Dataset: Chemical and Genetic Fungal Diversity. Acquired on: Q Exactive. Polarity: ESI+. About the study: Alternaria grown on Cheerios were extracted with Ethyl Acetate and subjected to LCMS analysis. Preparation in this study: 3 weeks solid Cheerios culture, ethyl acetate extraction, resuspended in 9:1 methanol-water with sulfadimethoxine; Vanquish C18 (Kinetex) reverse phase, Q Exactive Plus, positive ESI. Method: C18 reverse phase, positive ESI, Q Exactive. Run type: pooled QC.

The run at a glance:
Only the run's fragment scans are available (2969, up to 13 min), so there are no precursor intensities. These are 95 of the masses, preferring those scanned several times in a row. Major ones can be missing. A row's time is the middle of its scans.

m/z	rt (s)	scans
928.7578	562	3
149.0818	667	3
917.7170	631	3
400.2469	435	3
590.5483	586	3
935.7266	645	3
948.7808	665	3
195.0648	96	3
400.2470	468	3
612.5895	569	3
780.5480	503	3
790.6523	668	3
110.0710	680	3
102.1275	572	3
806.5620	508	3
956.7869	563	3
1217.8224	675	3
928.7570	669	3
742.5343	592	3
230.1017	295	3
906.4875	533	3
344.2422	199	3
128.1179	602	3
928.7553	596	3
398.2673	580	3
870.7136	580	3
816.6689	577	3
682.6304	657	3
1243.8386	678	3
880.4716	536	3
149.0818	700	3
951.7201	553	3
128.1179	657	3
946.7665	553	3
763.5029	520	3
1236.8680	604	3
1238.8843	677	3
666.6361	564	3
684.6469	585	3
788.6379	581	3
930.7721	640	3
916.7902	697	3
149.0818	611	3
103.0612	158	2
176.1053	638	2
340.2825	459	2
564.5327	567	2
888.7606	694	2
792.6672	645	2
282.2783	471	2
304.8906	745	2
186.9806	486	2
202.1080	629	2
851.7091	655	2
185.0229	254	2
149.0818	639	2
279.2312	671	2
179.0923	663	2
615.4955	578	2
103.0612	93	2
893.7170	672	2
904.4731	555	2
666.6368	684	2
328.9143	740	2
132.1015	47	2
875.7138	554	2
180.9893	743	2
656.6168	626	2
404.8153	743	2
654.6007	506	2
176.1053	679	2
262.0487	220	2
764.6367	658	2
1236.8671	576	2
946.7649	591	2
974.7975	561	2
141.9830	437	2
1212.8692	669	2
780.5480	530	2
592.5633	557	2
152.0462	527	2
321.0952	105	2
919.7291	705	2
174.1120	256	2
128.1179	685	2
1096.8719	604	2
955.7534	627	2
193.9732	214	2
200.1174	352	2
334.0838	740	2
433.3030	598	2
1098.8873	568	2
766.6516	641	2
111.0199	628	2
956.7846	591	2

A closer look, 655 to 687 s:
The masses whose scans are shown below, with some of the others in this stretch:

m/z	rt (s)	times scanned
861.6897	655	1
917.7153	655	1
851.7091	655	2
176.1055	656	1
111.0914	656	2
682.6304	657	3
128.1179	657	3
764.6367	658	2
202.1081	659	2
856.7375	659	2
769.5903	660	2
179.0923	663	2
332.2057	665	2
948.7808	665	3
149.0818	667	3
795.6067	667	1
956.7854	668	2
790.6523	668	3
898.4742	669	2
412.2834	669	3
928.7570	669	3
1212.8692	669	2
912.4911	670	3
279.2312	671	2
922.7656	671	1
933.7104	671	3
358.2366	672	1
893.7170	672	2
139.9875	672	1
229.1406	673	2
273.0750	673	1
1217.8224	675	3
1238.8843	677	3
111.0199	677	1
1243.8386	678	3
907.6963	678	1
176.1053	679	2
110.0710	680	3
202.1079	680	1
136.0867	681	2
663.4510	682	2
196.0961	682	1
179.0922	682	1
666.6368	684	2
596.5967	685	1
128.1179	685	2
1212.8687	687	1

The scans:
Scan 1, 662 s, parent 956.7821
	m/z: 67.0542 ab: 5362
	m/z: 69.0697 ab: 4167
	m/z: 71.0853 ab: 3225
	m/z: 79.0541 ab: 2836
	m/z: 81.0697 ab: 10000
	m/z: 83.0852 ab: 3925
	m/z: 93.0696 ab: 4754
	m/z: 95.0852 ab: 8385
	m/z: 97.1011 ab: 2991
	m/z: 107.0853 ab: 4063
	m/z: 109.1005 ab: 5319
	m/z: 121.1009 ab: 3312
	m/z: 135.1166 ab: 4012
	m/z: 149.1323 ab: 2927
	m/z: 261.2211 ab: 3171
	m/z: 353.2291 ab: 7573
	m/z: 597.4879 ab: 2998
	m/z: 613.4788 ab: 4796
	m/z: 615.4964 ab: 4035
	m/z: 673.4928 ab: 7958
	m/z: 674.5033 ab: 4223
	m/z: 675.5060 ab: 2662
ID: Ion formula probably C57H107NNaO8+. Another ion of the same compound would help confirm this.
Annotated peaks: 613.4788 = C37H66NaO5+; 353.2291 = C18H34NaO5+; 261.2211 = C18H29O+; 149.1323 = C11H17+; 135.1166 = C10H15+; 121.1009 = C9H13+; 109.1005 = C8H13+; 107.0853 = C8H11+; 97.1011 = C7H13+; 95.0852 = C7H11+; 93.0696 = C7H9+; 83.0852 = C6H11+; 81.0697 = C6H9+; 79.0541 = C6H7+; 71.0853 = C5H11+; 69.0697 = C5H9+; 67.0542 = C5H7+

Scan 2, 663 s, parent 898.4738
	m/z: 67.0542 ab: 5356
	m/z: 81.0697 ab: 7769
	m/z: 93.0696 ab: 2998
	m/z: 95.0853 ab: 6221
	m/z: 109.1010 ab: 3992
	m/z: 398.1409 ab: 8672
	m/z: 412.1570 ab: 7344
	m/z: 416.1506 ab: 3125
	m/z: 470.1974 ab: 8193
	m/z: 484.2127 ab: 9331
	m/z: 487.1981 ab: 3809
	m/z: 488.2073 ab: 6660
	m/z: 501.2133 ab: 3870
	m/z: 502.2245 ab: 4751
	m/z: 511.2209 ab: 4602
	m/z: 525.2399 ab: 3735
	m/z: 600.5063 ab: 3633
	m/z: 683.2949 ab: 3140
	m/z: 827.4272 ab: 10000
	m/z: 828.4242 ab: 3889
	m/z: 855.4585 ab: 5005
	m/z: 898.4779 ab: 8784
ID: Fragments with one fitting formula: 109.1010 C8H13+, 95.0853 C7H11+, 93.0696 C7H9+, 81.0697 C6H9+, 67.0542 C5H7+. No formula scored well. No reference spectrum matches.

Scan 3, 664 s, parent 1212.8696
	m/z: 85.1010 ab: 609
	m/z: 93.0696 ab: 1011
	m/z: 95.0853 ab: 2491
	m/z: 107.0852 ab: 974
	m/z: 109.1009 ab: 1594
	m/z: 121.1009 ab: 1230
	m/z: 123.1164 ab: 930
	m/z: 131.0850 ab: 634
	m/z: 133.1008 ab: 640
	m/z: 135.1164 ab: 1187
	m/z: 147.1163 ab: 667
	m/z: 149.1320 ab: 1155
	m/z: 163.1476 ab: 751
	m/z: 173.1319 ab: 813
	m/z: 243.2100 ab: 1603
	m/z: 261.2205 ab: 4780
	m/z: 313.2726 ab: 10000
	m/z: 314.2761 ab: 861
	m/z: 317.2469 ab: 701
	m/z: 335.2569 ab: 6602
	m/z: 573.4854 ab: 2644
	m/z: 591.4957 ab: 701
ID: [M+NH4]+ of C64H122O17S; a weak lead is CCCCCCCCCCCCCCCCCC(=O)OC1C(O)C(CO)OC(OC2OC(CO)C(O)C(O)C2OS(=O)(=O)O)C1OC(=O)C(C)CC(C)CC(C)CC(C)CC(C)CC(C)C(O)CCCCCCCCCCCCCCC or something close to it.
Annotated peaks: 335.2569 = C21H35O3+; 317.2469 = C21H33O2+; 313.2726 = C19H37O3+; 261.2205 = C18H29O+; 243.2100 = C18H27+; 173.1319 = C13H17+; 163.1476 = C12H19+; 149.1320 = C11H17+; 147.1163 = C11H15+; 135.1164 = C10H15+; 133.1008 = C10H13+; 131.0850 = C10H11+; 123.1164 = C9H15+; 121.1009 = C9H13+; 109.1009 = C8H13+; 107.0852 = C8H11+; 95.0853 = C7H11+; 93.0696 = C7H9+; 85.1010 = C6H13+

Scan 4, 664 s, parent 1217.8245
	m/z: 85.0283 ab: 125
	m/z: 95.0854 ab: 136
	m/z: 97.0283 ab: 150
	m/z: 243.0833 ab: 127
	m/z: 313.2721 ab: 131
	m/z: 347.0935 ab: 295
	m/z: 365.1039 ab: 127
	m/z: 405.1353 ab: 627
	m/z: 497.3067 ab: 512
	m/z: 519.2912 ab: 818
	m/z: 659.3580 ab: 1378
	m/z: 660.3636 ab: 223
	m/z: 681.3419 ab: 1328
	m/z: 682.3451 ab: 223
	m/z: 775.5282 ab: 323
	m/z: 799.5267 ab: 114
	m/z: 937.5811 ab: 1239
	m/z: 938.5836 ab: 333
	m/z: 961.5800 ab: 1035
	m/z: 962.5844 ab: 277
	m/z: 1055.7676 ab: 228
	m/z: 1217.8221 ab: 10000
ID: Ion formula probably C64H122NaO17S+. Another ion of the same compound would help confirm this.

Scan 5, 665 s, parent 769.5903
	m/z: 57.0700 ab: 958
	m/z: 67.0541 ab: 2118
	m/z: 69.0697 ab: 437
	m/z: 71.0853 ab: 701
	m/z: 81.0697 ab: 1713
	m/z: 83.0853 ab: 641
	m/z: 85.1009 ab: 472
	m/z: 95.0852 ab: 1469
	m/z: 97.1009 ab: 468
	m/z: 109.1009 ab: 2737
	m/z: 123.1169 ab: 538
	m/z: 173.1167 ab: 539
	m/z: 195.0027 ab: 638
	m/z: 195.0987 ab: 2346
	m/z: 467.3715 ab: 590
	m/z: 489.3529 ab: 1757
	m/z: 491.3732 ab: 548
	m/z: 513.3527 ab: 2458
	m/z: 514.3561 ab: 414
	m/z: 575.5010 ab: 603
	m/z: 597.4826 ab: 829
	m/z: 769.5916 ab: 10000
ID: Ion formula probably C46H82NaO7+.
Annotated peaks: 769.5916 = C46H82NaO7+ (precursor); 597.4826 = C37H66NaO4+; 513.3527 = C30H50NaO5+; 491.3732 = C30H51O5+; 489.3529 = C28H50NaO5+; 467.3715 = C28H51O5+; 195.0987 = C9H16NaO3+; 173.1167 = C9H17O3+; 123.1169 = C9H15+; 109.1009 = C8H13+; 97.1009 = C7H13+; 95.0852 = C7H11+; 85.1009 = C6H13+; 83.0853 = C6H11+; 81.0697 = C6H9+; 71.0853 = C5H11+; 69.0697 = C5H9+; 67.0541 = C5H7+; 57.0700 = C4H9+

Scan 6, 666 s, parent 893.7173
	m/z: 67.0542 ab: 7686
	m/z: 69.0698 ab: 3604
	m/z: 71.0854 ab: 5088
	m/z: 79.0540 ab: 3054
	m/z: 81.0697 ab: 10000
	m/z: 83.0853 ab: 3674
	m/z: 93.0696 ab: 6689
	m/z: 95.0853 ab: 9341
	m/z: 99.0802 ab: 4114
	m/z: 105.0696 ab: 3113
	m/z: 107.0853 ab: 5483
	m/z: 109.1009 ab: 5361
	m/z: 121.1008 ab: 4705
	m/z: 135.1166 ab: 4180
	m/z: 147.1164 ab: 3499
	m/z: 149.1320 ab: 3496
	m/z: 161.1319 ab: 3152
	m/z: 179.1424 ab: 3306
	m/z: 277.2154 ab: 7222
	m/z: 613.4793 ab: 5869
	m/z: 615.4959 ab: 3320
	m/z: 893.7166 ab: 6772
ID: Ion formula probably C55H98NaO7+.
Annotated peaks: 893.7166 = C55H98NaO7+ (precursor); 277.2154 = C18H29O2+; 179.1424 = C12H19O+; 161.1319 = C12H17+; 149.1320 = C11H17+; 147.1164 = C11H15+; 135.1166 = C10H15+; 121.1008 = C9H13+; 109.1009 = C8H13+; 107.0853 = C8H11+; 105.0696 = C8H9+; 99.0802 = C6H11O+; 95.0853 = C7H11+; 93.0696 = C7H9+; 83.0853 = C6H11+; 81.0697 = C6H9+; 79.0540 = C6H7+; 71.0854 = C5H11+; 69.0698 = C5H9+; 67.0542 = C5H7+

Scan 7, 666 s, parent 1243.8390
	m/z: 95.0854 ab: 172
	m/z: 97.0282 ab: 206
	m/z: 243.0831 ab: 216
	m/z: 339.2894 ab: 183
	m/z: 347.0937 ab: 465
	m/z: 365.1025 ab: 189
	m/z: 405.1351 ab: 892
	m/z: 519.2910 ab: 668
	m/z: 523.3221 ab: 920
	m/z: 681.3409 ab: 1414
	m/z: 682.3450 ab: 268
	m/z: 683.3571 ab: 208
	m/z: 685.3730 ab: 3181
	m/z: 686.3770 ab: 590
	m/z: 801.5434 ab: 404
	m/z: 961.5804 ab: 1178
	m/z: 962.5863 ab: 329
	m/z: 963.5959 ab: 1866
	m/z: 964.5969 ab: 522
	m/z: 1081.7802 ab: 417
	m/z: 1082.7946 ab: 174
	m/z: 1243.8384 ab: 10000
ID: Fragments with one fitting formula: 97.0282 C5H5O2+, 95.0854 C7H11+. No formula scored well. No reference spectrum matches.

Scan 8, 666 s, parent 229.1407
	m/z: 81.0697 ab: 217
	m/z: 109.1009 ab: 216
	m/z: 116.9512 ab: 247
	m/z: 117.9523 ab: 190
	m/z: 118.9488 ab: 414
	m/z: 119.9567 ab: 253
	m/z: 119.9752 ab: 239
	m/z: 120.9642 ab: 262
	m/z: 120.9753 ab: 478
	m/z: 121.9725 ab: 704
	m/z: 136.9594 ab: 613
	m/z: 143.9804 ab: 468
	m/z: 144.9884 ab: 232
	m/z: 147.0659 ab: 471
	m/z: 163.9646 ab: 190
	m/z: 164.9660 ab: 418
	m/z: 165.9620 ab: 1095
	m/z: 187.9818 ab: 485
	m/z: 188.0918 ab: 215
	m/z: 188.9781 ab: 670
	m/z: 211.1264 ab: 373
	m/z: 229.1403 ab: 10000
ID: No formula scored well. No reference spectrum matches.

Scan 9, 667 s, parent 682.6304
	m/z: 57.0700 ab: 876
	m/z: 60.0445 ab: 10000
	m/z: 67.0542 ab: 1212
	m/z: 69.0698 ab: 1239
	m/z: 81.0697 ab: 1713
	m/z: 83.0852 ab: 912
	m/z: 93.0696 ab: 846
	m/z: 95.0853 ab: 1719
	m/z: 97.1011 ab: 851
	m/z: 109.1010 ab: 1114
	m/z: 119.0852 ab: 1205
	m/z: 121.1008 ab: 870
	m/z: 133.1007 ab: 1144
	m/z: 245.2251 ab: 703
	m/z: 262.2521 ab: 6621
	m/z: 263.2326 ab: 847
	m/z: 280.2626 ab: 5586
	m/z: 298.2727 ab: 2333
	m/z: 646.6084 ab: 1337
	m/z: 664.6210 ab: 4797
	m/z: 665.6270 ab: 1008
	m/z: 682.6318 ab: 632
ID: Likely formula C42H83NO5 ([M+H]+, ion C42H84NO5+). Likely class: Sphingolipids.
Annotated peaks: 682.6318 = C42H84NO5+ (precursor); 664.6210 = C42H82NO4+; 298.2727 = C18H36NO2+; 280.2626 = C18H34NO+; 262.2521 = C18H32N+; 245.2251 = C18H29+; 133.1007 = C10H13+; 121.1008 = C9H13+; 119.0852 = C9H11+; 109.1010 = C8H13+; 97.1011 = C7H13+; 95.0853 = C7H11+; 93.0696 = C7H9+; 83.0852 = C6H11+; 81.0697 = C6H9+; 69.0698 = C5H9+; 67.0542 = C5H7+; 60.0445 = C2H6NO+; 57.0700 = C4H9+

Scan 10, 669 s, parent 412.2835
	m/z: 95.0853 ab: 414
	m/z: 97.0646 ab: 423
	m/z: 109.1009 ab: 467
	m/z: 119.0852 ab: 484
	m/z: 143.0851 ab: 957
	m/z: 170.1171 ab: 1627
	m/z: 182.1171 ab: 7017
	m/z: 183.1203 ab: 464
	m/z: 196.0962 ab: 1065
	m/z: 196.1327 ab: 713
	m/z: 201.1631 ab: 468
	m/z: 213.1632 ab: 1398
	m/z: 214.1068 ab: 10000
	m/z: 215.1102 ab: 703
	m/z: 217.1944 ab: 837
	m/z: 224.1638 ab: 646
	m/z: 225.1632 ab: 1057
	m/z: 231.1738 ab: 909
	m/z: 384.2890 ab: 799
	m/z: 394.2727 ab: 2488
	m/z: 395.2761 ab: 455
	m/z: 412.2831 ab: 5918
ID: The ion is C26H38NO3+. Likely class: Prenol lipids.
Annotated peaks: 412.2831 = C26H38NO3+ (precursor); 394.2727 = C26H36NO2+; 384.2890 = C25H38NO2+; 231.1738 = C16H23O+; 225.1632 = C17H21+; 224.1638 = C13H22NO2+; 217.1944 = C16H25+; 213.1632 = C16H21+; 201.1631 = C15H21+; 196.1327 = C11H18NO2+; 196.0962 = C10H14NO3+; 182.1171 = C10H16NO2+; 170.1171 = C9H16NO2+; 143.0851 = C11H11+; 119.0852 = C9H11+; 109.1009 = C8H13+; 97.0646 = C6H9O+; 95.0853 = C7H11+

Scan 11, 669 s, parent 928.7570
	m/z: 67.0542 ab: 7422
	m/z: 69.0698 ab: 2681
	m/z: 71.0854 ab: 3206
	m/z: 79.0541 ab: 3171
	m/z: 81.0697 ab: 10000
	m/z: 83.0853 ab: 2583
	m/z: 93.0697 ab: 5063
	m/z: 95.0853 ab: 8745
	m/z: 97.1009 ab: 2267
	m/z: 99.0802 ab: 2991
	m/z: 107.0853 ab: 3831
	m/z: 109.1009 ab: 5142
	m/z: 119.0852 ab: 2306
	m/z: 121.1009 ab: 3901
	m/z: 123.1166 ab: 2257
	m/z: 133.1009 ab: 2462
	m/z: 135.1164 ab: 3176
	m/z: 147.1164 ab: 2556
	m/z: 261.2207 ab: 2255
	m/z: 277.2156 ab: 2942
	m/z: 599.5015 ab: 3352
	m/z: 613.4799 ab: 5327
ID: Ion formula probably C57H102NO8+.
Annotated peaks: 613.4799 = C39H65O5+; 599.5015 = C39H67O4+; 277.2156 = C18H29O2+; 261.2207 = C18H29O+; 147.1164 = C11H15+; 135.1164 = C10H15+; 133.1009 = C10H13+; 123.1166 = C9H15+; 121.1009 = C9H13+; 119.0852 = C9H11+; 109.1009 = C8H13+; 107.0853 = C8H11+; 99.0802 = C6H11O+; 97.1009 = C7H13+; 95.0853 = C7H11+; 93.0697 = C7H9+; 83.0853 = C6H11+; 81.0697 = C6H9+; 79.0541 = C6H7+; 71.0854 = C5H11+; 69.0698 = C5H9+; 67.0542 = C5H7+

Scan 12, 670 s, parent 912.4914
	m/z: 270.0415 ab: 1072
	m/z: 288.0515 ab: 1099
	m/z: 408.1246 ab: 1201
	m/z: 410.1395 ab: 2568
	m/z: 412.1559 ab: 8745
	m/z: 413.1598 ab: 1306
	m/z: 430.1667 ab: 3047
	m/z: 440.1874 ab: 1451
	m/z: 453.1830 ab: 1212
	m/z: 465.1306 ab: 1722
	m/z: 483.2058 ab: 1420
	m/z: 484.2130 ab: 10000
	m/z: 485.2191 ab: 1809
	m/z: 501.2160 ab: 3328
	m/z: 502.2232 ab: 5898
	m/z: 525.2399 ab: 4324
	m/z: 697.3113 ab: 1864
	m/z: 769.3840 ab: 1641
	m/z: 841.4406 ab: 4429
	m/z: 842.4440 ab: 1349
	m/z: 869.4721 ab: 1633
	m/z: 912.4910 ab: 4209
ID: No formula scored well. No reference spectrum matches.

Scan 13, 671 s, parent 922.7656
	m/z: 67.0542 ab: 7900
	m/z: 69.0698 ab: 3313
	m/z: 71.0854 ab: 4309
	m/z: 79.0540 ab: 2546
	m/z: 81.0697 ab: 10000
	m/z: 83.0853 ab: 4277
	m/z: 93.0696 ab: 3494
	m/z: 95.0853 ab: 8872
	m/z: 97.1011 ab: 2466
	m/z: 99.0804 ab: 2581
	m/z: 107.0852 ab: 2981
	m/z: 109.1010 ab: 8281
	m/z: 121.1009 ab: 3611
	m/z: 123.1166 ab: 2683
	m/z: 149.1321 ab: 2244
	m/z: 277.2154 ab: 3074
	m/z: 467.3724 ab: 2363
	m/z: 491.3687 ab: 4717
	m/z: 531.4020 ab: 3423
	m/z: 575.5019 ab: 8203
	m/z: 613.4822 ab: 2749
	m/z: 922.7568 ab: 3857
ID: Ion formula probably C55H104NO9+.
Annotated peaks: 575.5019 = C37H67O4+; 467.3724 = C28H51O5+; 277.2154 = C18H29O2+; 149.1321 = C11H17+; 123.1166 = C9H15+; 121.1009 = C9H13+; 109.1010 = C8H13+; 107.0852 = C8H11+; 99.0804 = C6H11O+; 97.1011 = C7H13+; 95.0853 = C7H11+; 93.0696 = C7H9+; 83.0853 = C6H11+; 81.0697 = C6H9+; 79.0540 = C6H7+; 71.0854 = C5H11+; 69.0698 = C5H9+; 67.0542 = C5H7+

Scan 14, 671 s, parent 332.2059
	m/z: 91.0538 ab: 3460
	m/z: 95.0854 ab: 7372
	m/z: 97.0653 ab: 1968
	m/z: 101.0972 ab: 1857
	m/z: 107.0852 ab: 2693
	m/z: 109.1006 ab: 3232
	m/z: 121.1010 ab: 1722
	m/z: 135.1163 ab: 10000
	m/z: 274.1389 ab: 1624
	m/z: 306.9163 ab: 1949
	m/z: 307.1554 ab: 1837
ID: Likely formula C16H26O6 ([M+NH4]+, ion C16H30NO6+).
Annotated peaks: 135.1163 = C10H15+; 121.1010 = C9H13+; 109.1006 = C8H13+; 107.0852 = C8H11+; 97.0653 = C6H9O+; 95.0854 = C7H11+; 91.0538 = C7H7+

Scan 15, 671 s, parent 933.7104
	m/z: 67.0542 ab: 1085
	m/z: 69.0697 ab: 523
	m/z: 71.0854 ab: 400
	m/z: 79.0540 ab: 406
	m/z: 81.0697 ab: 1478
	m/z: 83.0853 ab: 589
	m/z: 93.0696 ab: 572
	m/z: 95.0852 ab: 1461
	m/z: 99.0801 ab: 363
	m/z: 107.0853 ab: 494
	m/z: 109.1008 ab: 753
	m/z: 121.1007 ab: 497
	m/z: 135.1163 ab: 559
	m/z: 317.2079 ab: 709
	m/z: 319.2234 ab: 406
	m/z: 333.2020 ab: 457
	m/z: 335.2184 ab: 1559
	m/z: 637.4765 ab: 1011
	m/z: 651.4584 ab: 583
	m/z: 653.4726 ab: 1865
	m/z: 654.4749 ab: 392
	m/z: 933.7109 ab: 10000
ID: Ion formula probably C57H98NaO8+.
Annotated peaks: 933.7109 = C57H98NaO8+ (precursor); 653.4726 = C39H66NaO6+; 637.4765 = C39H66NaO5+; 335.2184 = C18H32NaO4+; 333.2020 = C18H30NaO4+; 319.2234 = C18H32NaO3+; 317.2079 = C18H30NaO3+; 135.1163 = C10H15+; 121.1007 = C9H13+; 109.1008 = C8H13+; 107.0853 = C8H11+; 99.0801 = C6H11O+; 95.0852 = C7H11+; 93.0696 = C7H9+; 83.0853 = C6H11+; 81.0697 = C6H9+; 79.0540 = C6H7+; 71.0854 = C5H11+; 69.0697 = C5H9+; 67.0542 = C5H7+

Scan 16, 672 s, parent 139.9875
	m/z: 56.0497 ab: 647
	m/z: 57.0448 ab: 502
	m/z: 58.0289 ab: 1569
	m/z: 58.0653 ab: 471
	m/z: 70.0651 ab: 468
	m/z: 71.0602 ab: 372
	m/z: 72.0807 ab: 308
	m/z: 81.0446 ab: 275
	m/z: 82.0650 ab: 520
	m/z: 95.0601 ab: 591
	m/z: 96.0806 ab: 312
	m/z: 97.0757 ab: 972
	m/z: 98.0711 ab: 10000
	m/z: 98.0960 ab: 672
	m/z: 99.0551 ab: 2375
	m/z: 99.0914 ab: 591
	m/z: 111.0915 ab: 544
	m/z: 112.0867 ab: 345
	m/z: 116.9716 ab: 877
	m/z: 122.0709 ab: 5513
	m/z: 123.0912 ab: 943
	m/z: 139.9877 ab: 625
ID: No formula scored well. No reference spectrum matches.

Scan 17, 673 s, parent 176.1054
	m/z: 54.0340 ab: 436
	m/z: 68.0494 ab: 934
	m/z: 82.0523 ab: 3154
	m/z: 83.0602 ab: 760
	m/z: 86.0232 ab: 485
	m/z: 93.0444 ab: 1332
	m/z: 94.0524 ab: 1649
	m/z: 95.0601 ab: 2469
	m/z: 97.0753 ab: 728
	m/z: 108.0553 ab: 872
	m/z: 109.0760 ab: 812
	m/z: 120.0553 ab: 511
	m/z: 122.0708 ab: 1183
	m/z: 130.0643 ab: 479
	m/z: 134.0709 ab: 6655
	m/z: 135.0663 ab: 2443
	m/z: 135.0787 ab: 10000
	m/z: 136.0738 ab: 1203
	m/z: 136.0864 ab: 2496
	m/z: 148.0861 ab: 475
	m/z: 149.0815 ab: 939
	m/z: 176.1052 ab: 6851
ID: Fragments with one fitting formula: 149.0815 C7H9N4+, 136.0864 C7H10N3+, 135.0663 C6H7N4+, 134.0709 C7H8N3+, 122.0708 C6H8N3+, 120.0553 C6H6N3+, 109.0760 C6H9N2+, 108.0553 C5H6N3+, 68.0494 C4H6N+. No formula scored well. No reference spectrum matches.

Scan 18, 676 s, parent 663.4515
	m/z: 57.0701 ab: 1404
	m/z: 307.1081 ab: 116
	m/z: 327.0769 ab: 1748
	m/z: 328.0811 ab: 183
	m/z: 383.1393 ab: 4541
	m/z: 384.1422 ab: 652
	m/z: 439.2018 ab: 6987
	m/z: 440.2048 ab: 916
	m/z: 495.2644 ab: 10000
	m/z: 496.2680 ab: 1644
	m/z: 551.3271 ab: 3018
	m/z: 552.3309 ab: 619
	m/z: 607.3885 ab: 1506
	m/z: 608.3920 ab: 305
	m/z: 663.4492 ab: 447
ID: The ion is C42H64O4P+. Likely class: Organic phosphoric acids and derivatives.
Annotated peaks: 663.4492 = C42H64O4P+ (precursor); 607.3885 = C38H56O4P+; 551.3271 = C34H48O4P+; 495.2644 = C30H40O4P+; 439.2018 = C26H32O4P+; 383.1393 = C22H24O4P+; 327.0769 = C18H16O4P+; 57.0701 = C4H9+

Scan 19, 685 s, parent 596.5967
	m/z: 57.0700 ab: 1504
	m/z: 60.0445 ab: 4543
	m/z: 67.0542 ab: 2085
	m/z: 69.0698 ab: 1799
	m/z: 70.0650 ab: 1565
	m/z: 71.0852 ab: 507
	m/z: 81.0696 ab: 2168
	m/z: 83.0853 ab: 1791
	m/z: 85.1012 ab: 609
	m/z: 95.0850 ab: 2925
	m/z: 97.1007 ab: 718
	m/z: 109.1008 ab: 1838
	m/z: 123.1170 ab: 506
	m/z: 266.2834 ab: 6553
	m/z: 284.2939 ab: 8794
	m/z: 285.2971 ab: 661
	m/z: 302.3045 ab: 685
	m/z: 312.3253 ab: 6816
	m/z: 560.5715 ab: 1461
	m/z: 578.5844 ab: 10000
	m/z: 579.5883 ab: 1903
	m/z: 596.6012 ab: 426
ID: Likely formula C38H77NO3 ([M+H]+, ion C38H78NO3+). Likely class: Sphingolipids.
Annotated peaks: 596.6012 = C38H78NO3+ (precursor); 578.5844 = C38H76NO2+; 312.3253 = C20H42NO+; 302.3045 = C18H40NO2+; 284.2939 = C18H38NO+; 266.2834 = C18H36N+; 123.1170 = C9H15+; 109.1008 = C8H13+; 97.1007 = C7H13+; 95.0850 = C7H11+; 85.1012 = C6H13+; 83.0853 = C6H11+; 81.0696 = C6H9+; 71.0852 = C5H11+; 70.0650 = C4H8N+; 69.0698 = C5H9+; 67.0542 = C5H7+; 60.0445 = C2H6NO+; 57.0700 = C4H9+

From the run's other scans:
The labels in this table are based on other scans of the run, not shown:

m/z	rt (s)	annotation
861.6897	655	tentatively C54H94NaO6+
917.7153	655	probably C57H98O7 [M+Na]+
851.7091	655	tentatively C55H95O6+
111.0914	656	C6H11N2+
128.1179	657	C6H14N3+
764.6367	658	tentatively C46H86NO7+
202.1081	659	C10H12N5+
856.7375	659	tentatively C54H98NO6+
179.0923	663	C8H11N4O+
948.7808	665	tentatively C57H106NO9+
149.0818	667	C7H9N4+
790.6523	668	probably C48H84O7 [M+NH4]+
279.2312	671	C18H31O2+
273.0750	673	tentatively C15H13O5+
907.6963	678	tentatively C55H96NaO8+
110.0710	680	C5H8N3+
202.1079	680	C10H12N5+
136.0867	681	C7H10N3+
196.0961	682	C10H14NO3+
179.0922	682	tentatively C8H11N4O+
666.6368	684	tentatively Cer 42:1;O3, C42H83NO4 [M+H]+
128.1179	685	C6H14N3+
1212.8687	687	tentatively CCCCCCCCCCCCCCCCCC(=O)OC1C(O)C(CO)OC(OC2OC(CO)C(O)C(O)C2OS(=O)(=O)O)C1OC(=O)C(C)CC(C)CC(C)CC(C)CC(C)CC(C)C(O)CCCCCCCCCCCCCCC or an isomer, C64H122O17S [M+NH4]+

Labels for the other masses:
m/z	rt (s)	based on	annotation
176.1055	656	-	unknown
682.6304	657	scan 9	probably C42H83NO5 [M+H]+
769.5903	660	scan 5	tentatively C46H82NaO7+
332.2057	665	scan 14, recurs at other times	probably C16H26O6 [M+NH4]+ (perhaps background, or a peak's tail)
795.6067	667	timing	probably [M+Na]+ of the molecule that gives 790.6523 (C48H84O7)
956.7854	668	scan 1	tentatively C57H107NNaO8+
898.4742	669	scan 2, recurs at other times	unknown (perhaps background, or a peak's tail)
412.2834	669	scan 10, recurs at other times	C26H38NO3+ (perhaps background, or a peak's tail)
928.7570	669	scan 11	tentatively C57H102NO8+
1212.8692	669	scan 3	tentatively CCCCCCCCCCCCCCCCCC(=O)OC1C(O)C(CO)OC(OC2OC(CO)C(O)C(O)C2OS(=O)(=O)O)C1OC(=O)C(C)CC(C)CC(C)CC(C)CC(C)CC(C)C(O)CCCCCCCCCCCCCCC or an isomer, C64H122O17S [M+NH4]+
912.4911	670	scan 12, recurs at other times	unknown (perhaps background, or a peak's tail)
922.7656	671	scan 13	tentatively C55H104NO9+
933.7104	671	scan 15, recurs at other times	tentatively C57H98NaO8+ (perhaps background, or a peak's tail)
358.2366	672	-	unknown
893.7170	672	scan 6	tentatively C55H98NaO7+
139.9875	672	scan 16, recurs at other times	unknown (perhaps background, or a peak's tail)
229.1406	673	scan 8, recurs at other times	unknown (perhaps background, or a peak's tail)
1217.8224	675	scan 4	tentatively C64H122NaO17S+
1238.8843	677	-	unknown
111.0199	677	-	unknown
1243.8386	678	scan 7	unknown
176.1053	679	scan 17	unknown
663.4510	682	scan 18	C42H64O4P+
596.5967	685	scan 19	probably C38H77NO3 [M+H]+

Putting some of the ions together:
- At 668 s, 2 masses probably come from one molecule, C48H84O7: 790.6523 [M+NH4]+ and 795.6067 [M+Na]+.